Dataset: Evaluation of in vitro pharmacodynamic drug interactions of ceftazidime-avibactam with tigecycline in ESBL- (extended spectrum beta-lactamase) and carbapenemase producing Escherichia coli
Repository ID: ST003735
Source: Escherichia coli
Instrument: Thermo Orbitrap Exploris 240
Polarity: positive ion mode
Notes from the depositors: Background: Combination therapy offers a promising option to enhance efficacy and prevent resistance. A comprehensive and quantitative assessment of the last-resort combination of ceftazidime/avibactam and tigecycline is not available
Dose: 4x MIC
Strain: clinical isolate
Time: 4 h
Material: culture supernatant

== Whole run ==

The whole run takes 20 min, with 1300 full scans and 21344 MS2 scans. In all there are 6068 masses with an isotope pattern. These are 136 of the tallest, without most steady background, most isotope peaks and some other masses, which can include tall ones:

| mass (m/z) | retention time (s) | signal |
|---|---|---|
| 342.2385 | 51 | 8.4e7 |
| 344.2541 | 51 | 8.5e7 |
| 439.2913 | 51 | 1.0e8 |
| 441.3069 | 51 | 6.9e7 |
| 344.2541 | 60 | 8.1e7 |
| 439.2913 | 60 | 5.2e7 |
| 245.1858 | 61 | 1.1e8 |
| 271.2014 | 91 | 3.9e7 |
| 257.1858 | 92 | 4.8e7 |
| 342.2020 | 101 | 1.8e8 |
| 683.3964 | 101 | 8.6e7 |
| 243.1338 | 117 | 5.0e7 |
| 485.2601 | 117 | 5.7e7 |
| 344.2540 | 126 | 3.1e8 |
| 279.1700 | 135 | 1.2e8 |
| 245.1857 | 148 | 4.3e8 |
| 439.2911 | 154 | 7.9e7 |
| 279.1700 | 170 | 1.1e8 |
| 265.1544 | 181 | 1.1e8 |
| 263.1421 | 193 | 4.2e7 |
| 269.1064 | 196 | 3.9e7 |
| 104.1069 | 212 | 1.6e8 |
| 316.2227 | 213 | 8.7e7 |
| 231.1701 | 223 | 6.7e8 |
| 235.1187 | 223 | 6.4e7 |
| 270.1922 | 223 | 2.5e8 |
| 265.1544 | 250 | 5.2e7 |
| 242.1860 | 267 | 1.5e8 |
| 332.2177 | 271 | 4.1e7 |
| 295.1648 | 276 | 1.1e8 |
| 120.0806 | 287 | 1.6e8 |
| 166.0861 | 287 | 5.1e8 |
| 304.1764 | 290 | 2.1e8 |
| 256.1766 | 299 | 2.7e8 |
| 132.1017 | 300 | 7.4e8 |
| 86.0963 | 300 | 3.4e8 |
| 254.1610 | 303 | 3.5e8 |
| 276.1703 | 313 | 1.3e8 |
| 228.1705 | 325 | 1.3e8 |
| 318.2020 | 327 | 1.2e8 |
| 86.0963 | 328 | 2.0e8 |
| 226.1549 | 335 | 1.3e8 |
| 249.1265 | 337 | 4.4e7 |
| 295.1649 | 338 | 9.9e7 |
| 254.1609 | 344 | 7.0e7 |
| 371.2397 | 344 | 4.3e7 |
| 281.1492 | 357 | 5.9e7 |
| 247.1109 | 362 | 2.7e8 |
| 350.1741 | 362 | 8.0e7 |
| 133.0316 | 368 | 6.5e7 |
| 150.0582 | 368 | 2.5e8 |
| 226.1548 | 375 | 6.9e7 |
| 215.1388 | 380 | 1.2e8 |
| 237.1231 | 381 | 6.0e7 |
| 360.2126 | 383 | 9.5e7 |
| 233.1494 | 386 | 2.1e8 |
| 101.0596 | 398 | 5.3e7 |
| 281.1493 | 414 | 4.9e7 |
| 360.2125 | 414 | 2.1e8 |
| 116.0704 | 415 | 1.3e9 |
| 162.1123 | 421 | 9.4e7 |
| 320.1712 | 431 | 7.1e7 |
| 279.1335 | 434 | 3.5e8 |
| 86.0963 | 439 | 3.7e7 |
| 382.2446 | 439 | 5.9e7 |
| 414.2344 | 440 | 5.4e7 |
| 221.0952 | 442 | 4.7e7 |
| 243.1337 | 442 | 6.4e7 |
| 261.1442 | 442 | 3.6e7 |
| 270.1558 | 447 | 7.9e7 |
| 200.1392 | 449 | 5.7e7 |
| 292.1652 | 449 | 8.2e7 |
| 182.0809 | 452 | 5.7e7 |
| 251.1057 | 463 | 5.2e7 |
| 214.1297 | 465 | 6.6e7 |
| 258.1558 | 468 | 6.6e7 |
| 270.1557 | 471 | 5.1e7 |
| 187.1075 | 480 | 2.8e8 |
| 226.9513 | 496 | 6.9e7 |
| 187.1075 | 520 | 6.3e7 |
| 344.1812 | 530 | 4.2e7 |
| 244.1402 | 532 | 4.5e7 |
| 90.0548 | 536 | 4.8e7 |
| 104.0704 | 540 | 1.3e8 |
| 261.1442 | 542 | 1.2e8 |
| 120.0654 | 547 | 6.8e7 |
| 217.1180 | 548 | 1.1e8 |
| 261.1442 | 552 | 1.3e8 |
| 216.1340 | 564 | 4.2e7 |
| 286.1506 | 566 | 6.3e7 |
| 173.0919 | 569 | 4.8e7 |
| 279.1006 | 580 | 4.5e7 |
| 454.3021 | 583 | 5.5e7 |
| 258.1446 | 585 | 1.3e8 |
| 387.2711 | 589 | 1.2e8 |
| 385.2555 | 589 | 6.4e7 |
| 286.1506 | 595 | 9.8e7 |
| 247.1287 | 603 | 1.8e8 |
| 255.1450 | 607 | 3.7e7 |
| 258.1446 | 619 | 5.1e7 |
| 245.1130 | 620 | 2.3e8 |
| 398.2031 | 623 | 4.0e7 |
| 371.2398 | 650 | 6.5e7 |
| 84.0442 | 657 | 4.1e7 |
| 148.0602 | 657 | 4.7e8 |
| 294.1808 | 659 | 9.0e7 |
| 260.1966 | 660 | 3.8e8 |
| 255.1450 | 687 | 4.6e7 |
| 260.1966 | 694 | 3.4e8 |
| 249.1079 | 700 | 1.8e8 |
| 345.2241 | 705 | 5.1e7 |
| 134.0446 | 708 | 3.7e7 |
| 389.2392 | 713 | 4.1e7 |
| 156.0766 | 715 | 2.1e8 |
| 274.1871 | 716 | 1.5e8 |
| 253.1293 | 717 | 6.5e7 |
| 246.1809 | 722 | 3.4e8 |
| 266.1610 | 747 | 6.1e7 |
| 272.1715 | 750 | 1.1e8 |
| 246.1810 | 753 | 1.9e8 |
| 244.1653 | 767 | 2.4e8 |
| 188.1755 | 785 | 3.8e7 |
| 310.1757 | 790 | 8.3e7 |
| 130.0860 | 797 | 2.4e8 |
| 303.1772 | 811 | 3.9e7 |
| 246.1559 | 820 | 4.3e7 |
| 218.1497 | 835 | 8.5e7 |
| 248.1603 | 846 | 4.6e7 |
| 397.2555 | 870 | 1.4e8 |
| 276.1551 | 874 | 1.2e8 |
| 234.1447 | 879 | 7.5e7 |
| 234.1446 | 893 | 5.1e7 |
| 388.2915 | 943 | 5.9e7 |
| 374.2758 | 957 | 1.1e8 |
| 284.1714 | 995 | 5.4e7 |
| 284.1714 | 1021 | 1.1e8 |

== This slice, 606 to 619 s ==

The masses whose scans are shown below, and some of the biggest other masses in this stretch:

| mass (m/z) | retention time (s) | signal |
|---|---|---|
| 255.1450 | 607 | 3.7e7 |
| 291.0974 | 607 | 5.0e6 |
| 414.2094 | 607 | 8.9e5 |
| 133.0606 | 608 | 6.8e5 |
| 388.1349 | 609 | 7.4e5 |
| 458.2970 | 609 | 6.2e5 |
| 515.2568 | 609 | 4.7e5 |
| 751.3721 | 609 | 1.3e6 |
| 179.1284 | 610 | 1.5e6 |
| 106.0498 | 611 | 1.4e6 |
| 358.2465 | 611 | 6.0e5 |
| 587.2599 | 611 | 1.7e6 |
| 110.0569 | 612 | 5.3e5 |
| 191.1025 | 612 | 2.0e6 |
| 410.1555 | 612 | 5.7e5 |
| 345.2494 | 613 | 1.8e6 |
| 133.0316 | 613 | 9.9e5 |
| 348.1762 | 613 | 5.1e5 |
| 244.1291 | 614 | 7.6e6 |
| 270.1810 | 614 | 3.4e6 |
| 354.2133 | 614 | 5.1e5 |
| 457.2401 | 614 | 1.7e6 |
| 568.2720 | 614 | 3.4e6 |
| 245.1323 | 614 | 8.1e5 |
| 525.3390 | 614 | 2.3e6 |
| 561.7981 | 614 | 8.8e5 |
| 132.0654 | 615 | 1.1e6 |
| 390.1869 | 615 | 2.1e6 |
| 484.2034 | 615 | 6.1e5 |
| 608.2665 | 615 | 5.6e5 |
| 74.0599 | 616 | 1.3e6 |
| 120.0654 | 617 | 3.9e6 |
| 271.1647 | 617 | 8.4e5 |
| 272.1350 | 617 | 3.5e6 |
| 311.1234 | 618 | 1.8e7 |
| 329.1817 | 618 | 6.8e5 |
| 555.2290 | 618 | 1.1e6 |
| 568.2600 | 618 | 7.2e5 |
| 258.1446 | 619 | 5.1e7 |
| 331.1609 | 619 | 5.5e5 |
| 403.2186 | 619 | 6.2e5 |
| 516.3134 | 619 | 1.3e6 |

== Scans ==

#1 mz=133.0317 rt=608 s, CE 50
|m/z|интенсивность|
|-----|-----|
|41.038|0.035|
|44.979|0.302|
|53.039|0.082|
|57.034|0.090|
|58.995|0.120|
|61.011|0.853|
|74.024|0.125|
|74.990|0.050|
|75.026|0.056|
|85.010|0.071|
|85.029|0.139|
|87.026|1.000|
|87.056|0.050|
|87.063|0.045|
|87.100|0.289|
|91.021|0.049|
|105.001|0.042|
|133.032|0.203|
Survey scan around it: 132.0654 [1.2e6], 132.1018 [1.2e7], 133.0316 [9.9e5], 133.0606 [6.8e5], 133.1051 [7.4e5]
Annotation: C5H9O2S+; most likely C5H8O2S as [M+H]+. No structure assigned. The spectrum may be mixed.
Ranked candidates for C5H8O2S [M+H]+: 0.19 3-methylsulfanyloxolan-2-one, CSC1CCOC1=O | 0.81 something else
Peaks: 133.032 = C5H9O2S+ precursor | 105.001 = C3H5O2S+ (loss of C2H4) | 91.021 = C3H7OS+ (loss of C2H2O) | 87.026 = C4H7S+ (loss of CH2O2) | 85.029 = C4H5O2+ (loss of CH4S) | 85.010 = C4H5S+ (loss of CH4O2) | 74.990 = C2H3OS+ (loss of C3H6O) | 61.011 = C2H5S+ (loss of C3H4O2) | 58.995 = C2H3S+ (loss of C3H6O2) | 57.034 = C3H5O+ (loss of C2H4OS) | 53.039 = C4H5+ (loss of CH4O2S) | 44.979 = CHS+ (loss of C4H8O2)

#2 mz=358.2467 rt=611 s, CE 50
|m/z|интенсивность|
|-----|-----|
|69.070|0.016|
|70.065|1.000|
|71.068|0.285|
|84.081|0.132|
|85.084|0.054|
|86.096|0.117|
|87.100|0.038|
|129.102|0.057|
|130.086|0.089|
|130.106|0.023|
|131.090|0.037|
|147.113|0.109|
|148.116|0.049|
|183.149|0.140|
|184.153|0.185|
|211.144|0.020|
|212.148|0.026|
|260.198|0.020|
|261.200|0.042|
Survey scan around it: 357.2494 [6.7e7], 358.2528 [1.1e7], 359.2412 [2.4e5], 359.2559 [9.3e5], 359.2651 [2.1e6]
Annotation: Fragments with one fitting formula: 147.113 C6H15N2O2+, 130.086 C6H12NO2+, 129.102 C6H13N2O+, 86.096 C5H12N+, 84.081 C5H10N+, 70.065 C4H8N+. Possible markers: 70.065 (proline immonium). The spectrum may be mixed.

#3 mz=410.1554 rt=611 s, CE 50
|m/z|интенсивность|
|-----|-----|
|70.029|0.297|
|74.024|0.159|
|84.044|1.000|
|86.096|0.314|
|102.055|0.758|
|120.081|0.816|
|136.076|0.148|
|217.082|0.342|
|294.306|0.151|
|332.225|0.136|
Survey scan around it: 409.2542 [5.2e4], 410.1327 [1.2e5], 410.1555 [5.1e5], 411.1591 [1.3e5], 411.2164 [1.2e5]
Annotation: C18H24N3O8+; most likely C18H23N3O8 as [M+H]+. No structure assigned.
Peaks: 217.082 = C8H13N2O5+ | 136.076 = C8H10NO+ | 120.081 = C8H10N+ | 102.055 = C4H8NO2+ | 86.096 = C5H12N+ | 84.044 = C4H6NO+ | 74.024 = C2H4NO2+ | 70.029 = C3H4NO+

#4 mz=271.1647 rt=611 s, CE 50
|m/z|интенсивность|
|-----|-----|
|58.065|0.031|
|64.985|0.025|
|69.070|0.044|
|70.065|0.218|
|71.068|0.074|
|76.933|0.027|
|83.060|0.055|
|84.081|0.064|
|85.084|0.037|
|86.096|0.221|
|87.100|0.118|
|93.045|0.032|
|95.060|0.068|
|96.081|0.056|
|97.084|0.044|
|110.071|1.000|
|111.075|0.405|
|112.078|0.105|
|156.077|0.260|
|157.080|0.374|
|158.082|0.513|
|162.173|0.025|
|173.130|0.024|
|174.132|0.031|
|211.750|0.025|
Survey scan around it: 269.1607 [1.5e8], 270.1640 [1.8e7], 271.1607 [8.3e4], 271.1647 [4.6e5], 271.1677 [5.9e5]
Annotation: Fragments with one fitting formula: 110.071 C5H8N3+, 96.081 C6H10N+, 95.060 C5H7N2+, 86.096 C5H12N+, 84.081 C5H10N+, 83.060 C4H7N2+, 70.065 C4H8N+. Possible markers: 110.071 (histidine immonium), 86.096 (leucine or isoleucine immonium), 70.065 (proline immonium). The spectrum may be mixed.

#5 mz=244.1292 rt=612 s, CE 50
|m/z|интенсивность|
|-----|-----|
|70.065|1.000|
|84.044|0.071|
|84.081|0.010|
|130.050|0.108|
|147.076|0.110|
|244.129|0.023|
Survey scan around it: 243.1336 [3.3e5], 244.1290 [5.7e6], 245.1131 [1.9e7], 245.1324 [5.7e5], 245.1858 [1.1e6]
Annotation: Likely Pro-Gln, NC(=O)CCC(NC(=O)C1CCCN1)C(=O)O or a close isomer (C10H17N3O4, [M+H]+). Likely class: Carboxylic acids and derivatives.
Peaks: 244.129 = C10H18N3O4+ precursor | 147.076 = C5H11N2O3+ (loss of C5H7NO) | 130.050 = C5H8NO3+ | 84.044 = C4H6NO+ | 70.065 = C4H8N+

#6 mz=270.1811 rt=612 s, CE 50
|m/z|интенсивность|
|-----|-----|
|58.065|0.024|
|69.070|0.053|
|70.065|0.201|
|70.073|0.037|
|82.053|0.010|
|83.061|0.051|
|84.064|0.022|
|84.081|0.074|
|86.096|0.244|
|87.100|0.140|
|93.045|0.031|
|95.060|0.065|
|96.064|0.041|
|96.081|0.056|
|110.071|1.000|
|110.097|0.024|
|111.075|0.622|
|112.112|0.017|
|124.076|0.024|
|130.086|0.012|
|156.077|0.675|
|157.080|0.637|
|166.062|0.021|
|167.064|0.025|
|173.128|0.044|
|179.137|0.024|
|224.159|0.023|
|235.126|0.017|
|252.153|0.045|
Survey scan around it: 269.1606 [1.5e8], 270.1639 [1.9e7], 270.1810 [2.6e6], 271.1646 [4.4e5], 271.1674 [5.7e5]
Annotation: The ion is C13H24N3O3+. Likely class: Carboxylic acids and derivatives. A better scan would help confirm this. The spectrum may be mixed.
Peaks: 173.128 = C8H17N2O2+ (loss of C5H7NO) | 156.077 = C6H10N3O2+ | 110.071 = C5H8N3+ | 96.081 = C6H10N+ | 95.060 = C5H7N2+ | 86.096 = C5H12N+ | 84.081 = C5H10N+ | 83.061 = C4H7N2+ | 70.065 = C4H8N+ | 69.070 = C5H9+

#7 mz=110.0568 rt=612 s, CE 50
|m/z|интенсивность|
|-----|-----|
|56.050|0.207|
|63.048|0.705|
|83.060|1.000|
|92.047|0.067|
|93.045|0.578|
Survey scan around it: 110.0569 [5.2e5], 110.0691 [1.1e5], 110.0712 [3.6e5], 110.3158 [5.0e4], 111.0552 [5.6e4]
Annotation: Fragments with one fitting formula: 56.050 C3H6N+.

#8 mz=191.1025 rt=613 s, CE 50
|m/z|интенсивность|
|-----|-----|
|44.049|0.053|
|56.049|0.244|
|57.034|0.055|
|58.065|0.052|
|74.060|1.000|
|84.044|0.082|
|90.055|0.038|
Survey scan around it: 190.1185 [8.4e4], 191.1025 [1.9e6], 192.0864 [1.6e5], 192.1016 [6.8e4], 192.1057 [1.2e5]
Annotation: [M+H]+ of C7H14N2O4; a weak lead is H-thr-ala-oh, CC(NC(=O)C(N)C(C)O)C(=O)O or something close to it. Likely class: Carboxylic acids and derivatives.
Peaks: 84.044 = C4H6NO+ | 74.060 = C3H8NO+ | 58.065 = C3H8N+ | 57.034 = C3H5O+ | 56.049 = C3H6N+ | 44.049 = C2H6N+

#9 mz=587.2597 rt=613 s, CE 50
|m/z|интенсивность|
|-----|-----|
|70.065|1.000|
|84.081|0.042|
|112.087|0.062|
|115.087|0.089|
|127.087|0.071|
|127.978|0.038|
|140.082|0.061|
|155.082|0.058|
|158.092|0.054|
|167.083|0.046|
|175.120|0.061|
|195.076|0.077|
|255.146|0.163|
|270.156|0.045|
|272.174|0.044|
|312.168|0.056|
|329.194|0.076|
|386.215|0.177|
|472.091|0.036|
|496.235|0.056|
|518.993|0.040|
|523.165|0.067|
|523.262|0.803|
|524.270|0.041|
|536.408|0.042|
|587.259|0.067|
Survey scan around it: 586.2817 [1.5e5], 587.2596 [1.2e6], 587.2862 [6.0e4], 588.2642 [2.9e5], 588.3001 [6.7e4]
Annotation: C23H39N8O8S+; most likely C23H38N8O8S as [M+H]+. No structure assigned.
Ranked candidates for C23H38N8O8S [M+H]+: 0.16 CS(=O)CCC(NC(=O)C1CCC(=O)N1)C(=O)NCC(=O)N1CCCC1C(=O)NC(CCCNC(=N)N)C(=O)O (in silico) | 0.84 something else
Peaks: 587.259 = C23H39N8O8S+ precursor | 523.262 = C22H35N8O7+ (loss of CH4OS) | 386.215 = C15H28N7O5+ | 270.156 = C11H20N5O3+ | 175.120 = C6H15N4O2+ | 158.092 = C6H12N3O2+ | 155.082 = C7H11N2O2+ | 140.082 = C6H10N3O+ | 127.087 = C6H11N2O+ | 115.087 = C5H11N2O+ | 112.087 = C5H10N3+ | 84.081 = C5H10N+ | 70.065 = C4H8N+

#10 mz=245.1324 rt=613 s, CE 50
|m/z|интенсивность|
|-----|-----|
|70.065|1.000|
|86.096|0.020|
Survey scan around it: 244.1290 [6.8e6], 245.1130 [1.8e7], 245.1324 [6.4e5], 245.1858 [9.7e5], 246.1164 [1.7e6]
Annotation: Likely Pro-Gln, NC(=O)CCC(NC(=O)C1CCCN1)C(=O)O or a close isomer (C10H17N3O4, [M+H]+). Likely class: Carboxylic acids and derivatives. The selected precursor is its M+1 isotope peak. The spectrum may be mixed.

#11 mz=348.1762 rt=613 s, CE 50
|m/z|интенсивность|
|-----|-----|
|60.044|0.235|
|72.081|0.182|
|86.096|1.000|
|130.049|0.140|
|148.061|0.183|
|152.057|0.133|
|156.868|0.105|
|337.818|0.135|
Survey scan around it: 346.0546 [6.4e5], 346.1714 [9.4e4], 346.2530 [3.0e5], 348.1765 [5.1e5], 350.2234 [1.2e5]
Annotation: C14H26N3O7+; most likely C14H25N3O7 as [M+H]+. No structure assigned. Likely class: Polypeptides.
Ranked candidates for C14H25N3O7 [M+H]+: 0.13 Leu-Ser-Glu, CC(C)CC(N)C(=O)NC(CO)C(=O)NC(CCC(=O)O)C(=O)O | 0.05 Ile-Ser-Glu, CCC(C)C(N)C(=O)NC(CO)C(=O)NC(CCC(=O)O)C(=O)O | 0.82 something else
Peaks: 148.061 = C5H10NO4+ | 130.049 = C5H8NO3+ | 86.096 = C5H12N+ | 72.081 = C4H10N+ | 60.044 = C2H6NO+

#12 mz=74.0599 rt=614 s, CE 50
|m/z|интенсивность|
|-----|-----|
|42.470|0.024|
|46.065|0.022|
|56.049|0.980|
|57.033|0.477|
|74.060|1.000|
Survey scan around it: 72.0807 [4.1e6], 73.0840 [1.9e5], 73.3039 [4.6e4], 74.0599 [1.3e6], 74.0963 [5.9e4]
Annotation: The ion is C3H8NO+. Possibly formed in the source.
Peaks: 74.060 = C3H8NO+ precursor | 57.033 = C3H5O+ (loss of NH3) | 56.049 = C3H6N+ (loss of H2O)

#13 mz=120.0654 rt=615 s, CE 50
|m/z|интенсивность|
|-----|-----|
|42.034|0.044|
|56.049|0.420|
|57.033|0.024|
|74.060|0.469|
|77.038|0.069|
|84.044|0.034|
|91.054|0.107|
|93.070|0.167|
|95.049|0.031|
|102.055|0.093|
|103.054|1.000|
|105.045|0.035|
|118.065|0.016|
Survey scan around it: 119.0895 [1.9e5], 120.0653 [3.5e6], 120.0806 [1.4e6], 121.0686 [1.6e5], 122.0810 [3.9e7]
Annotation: The ion is C4H10NO3+.

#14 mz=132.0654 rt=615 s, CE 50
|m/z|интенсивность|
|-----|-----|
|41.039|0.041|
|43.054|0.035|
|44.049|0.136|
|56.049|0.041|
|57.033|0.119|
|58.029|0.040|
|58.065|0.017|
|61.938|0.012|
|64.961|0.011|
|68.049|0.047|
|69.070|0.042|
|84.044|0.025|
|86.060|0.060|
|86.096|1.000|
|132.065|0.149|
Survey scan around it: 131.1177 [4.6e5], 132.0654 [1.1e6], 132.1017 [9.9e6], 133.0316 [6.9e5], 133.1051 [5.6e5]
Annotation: The ion is C5H10NO3+. Much of the strong signal is not assigned to this ion. The spectrum may be mixed.

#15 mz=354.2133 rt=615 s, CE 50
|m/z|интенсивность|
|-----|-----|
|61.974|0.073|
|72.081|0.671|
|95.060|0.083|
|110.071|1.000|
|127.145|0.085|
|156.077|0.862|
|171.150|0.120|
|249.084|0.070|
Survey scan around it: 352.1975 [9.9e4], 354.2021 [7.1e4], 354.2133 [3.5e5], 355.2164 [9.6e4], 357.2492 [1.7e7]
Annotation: [M+H]+ of C16H27N5O4; a weak lead is CC(C)C(N)C(=O)NC(C(=O)NC(Cc1cnc[nH]1)C(=O)O)C(C)C or something close to it. Likely class: Polypeptides.
Peaks: 171.150 = C9H19N2O+ | 156.077 = C6H10N3O2+ | 110.071 = C5H8N3+ | 95.060 = C5H7N2+ | 72.081 = C4H10N+

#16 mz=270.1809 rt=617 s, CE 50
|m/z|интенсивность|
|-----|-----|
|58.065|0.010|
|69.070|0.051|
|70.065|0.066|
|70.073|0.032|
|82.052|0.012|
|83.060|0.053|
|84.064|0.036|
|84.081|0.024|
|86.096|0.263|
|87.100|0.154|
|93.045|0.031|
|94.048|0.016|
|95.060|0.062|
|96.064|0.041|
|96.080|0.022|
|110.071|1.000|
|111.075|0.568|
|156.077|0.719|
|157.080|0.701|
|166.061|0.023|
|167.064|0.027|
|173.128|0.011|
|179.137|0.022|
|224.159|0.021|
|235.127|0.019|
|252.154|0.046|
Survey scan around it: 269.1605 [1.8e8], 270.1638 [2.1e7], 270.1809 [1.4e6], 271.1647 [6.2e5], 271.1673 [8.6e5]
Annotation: The ion is C13H24N3O3+. Likely class: Carboxylic acids and derivatives. A better scan would help confirm this. The spectrum may be mixed.
Peaks: 156.077 = C6H10N3O2+ | 110.071 = C5H8N3+ | 95.060 = C5H7N2+ | 86.096 = C5H12N+ | 83.060 = C4H7N2+ | 70.065 = C4H8N+ | 69.070 = C5H9+

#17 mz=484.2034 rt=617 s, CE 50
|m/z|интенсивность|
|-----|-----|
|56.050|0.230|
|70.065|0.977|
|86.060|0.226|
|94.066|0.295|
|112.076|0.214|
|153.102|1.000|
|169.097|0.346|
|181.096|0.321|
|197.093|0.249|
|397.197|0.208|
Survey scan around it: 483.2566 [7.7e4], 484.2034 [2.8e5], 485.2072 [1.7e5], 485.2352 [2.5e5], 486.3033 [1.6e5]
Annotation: Fragments with one fitting formula: 169.097 C8H13N2O2+, 153.102 C8H13N2O+, 112.076 C6H10NO+, 86.060 C4H8NO+, 70.065 C4H8N+, 56.050 C3H6N+. Possible markers: 70.065 (proline immonium).

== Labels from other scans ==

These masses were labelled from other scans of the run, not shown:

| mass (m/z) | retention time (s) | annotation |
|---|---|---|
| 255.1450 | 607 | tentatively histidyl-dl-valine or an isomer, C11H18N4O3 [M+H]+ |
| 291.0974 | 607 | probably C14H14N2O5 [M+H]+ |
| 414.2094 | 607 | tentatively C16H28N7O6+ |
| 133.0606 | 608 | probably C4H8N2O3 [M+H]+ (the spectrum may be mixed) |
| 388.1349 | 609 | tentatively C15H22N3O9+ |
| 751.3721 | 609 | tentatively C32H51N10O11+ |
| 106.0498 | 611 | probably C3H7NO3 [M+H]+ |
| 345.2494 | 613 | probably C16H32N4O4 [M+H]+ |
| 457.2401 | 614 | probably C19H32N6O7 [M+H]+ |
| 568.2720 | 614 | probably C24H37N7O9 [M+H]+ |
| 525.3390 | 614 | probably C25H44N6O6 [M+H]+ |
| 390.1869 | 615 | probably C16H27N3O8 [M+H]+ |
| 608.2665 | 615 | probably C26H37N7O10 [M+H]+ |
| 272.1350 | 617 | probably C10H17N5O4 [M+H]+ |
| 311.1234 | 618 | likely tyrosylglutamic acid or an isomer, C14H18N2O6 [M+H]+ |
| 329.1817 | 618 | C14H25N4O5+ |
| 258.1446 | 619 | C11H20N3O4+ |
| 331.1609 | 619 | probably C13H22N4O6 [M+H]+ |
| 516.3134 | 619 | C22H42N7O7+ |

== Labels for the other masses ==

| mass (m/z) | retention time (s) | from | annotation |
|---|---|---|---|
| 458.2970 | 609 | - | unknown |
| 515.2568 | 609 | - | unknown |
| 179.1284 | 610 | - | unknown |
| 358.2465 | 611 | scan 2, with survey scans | probably an isotope peak of 357.2493 |
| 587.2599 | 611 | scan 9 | probably C23H38N8O8S [M+H]+ |
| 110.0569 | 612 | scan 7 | unknown |
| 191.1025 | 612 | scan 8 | tentatively H-thr-ala-oh or an isomer, C7H14N2O4 [M+H]+ |
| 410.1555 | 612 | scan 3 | probably C18H23N3O8 [M+H]+ |
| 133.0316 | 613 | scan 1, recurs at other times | probably C5H8O2S [M+H]+ (the spectrum may be mixed) (perhaps background, or a peak's tail) |
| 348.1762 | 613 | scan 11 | probably C14H25N3O7 [M+H]+ |
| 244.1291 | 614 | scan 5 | likely Pro-Gln or an isomer, C10H17N3O4 [M+H]+ |
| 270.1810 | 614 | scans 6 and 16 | probably C13H24N3O3+ (the spectrum may be mixed) |
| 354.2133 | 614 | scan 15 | tentatively CC(C)C(N)C(=O)NC(C(=O)NC(Cc1cnc[nH]1)C(=O)O)C(C)C or an isomer, C16H27N5O4 [M+H]+ |
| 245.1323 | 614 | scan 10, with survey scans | probably an isotope peak of 244.1291 |
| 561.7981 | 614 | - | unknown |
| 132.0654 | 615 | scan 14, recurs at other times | probably C5H10NO3+ (the spectrum may be mixed) (perhaps background, or a peak's tail) |
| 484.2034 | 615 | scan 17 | unknown |
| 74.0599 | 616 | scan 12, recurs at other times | C3H8NO+ (perhaps background, or a peak's tail) |
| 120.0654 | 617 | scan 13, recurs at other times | probably C4H10NO3+ (perhaps background, or a peak's tail) |
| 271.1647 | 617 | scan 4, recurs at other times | unknown (perhaps background, or a peak's tail) |
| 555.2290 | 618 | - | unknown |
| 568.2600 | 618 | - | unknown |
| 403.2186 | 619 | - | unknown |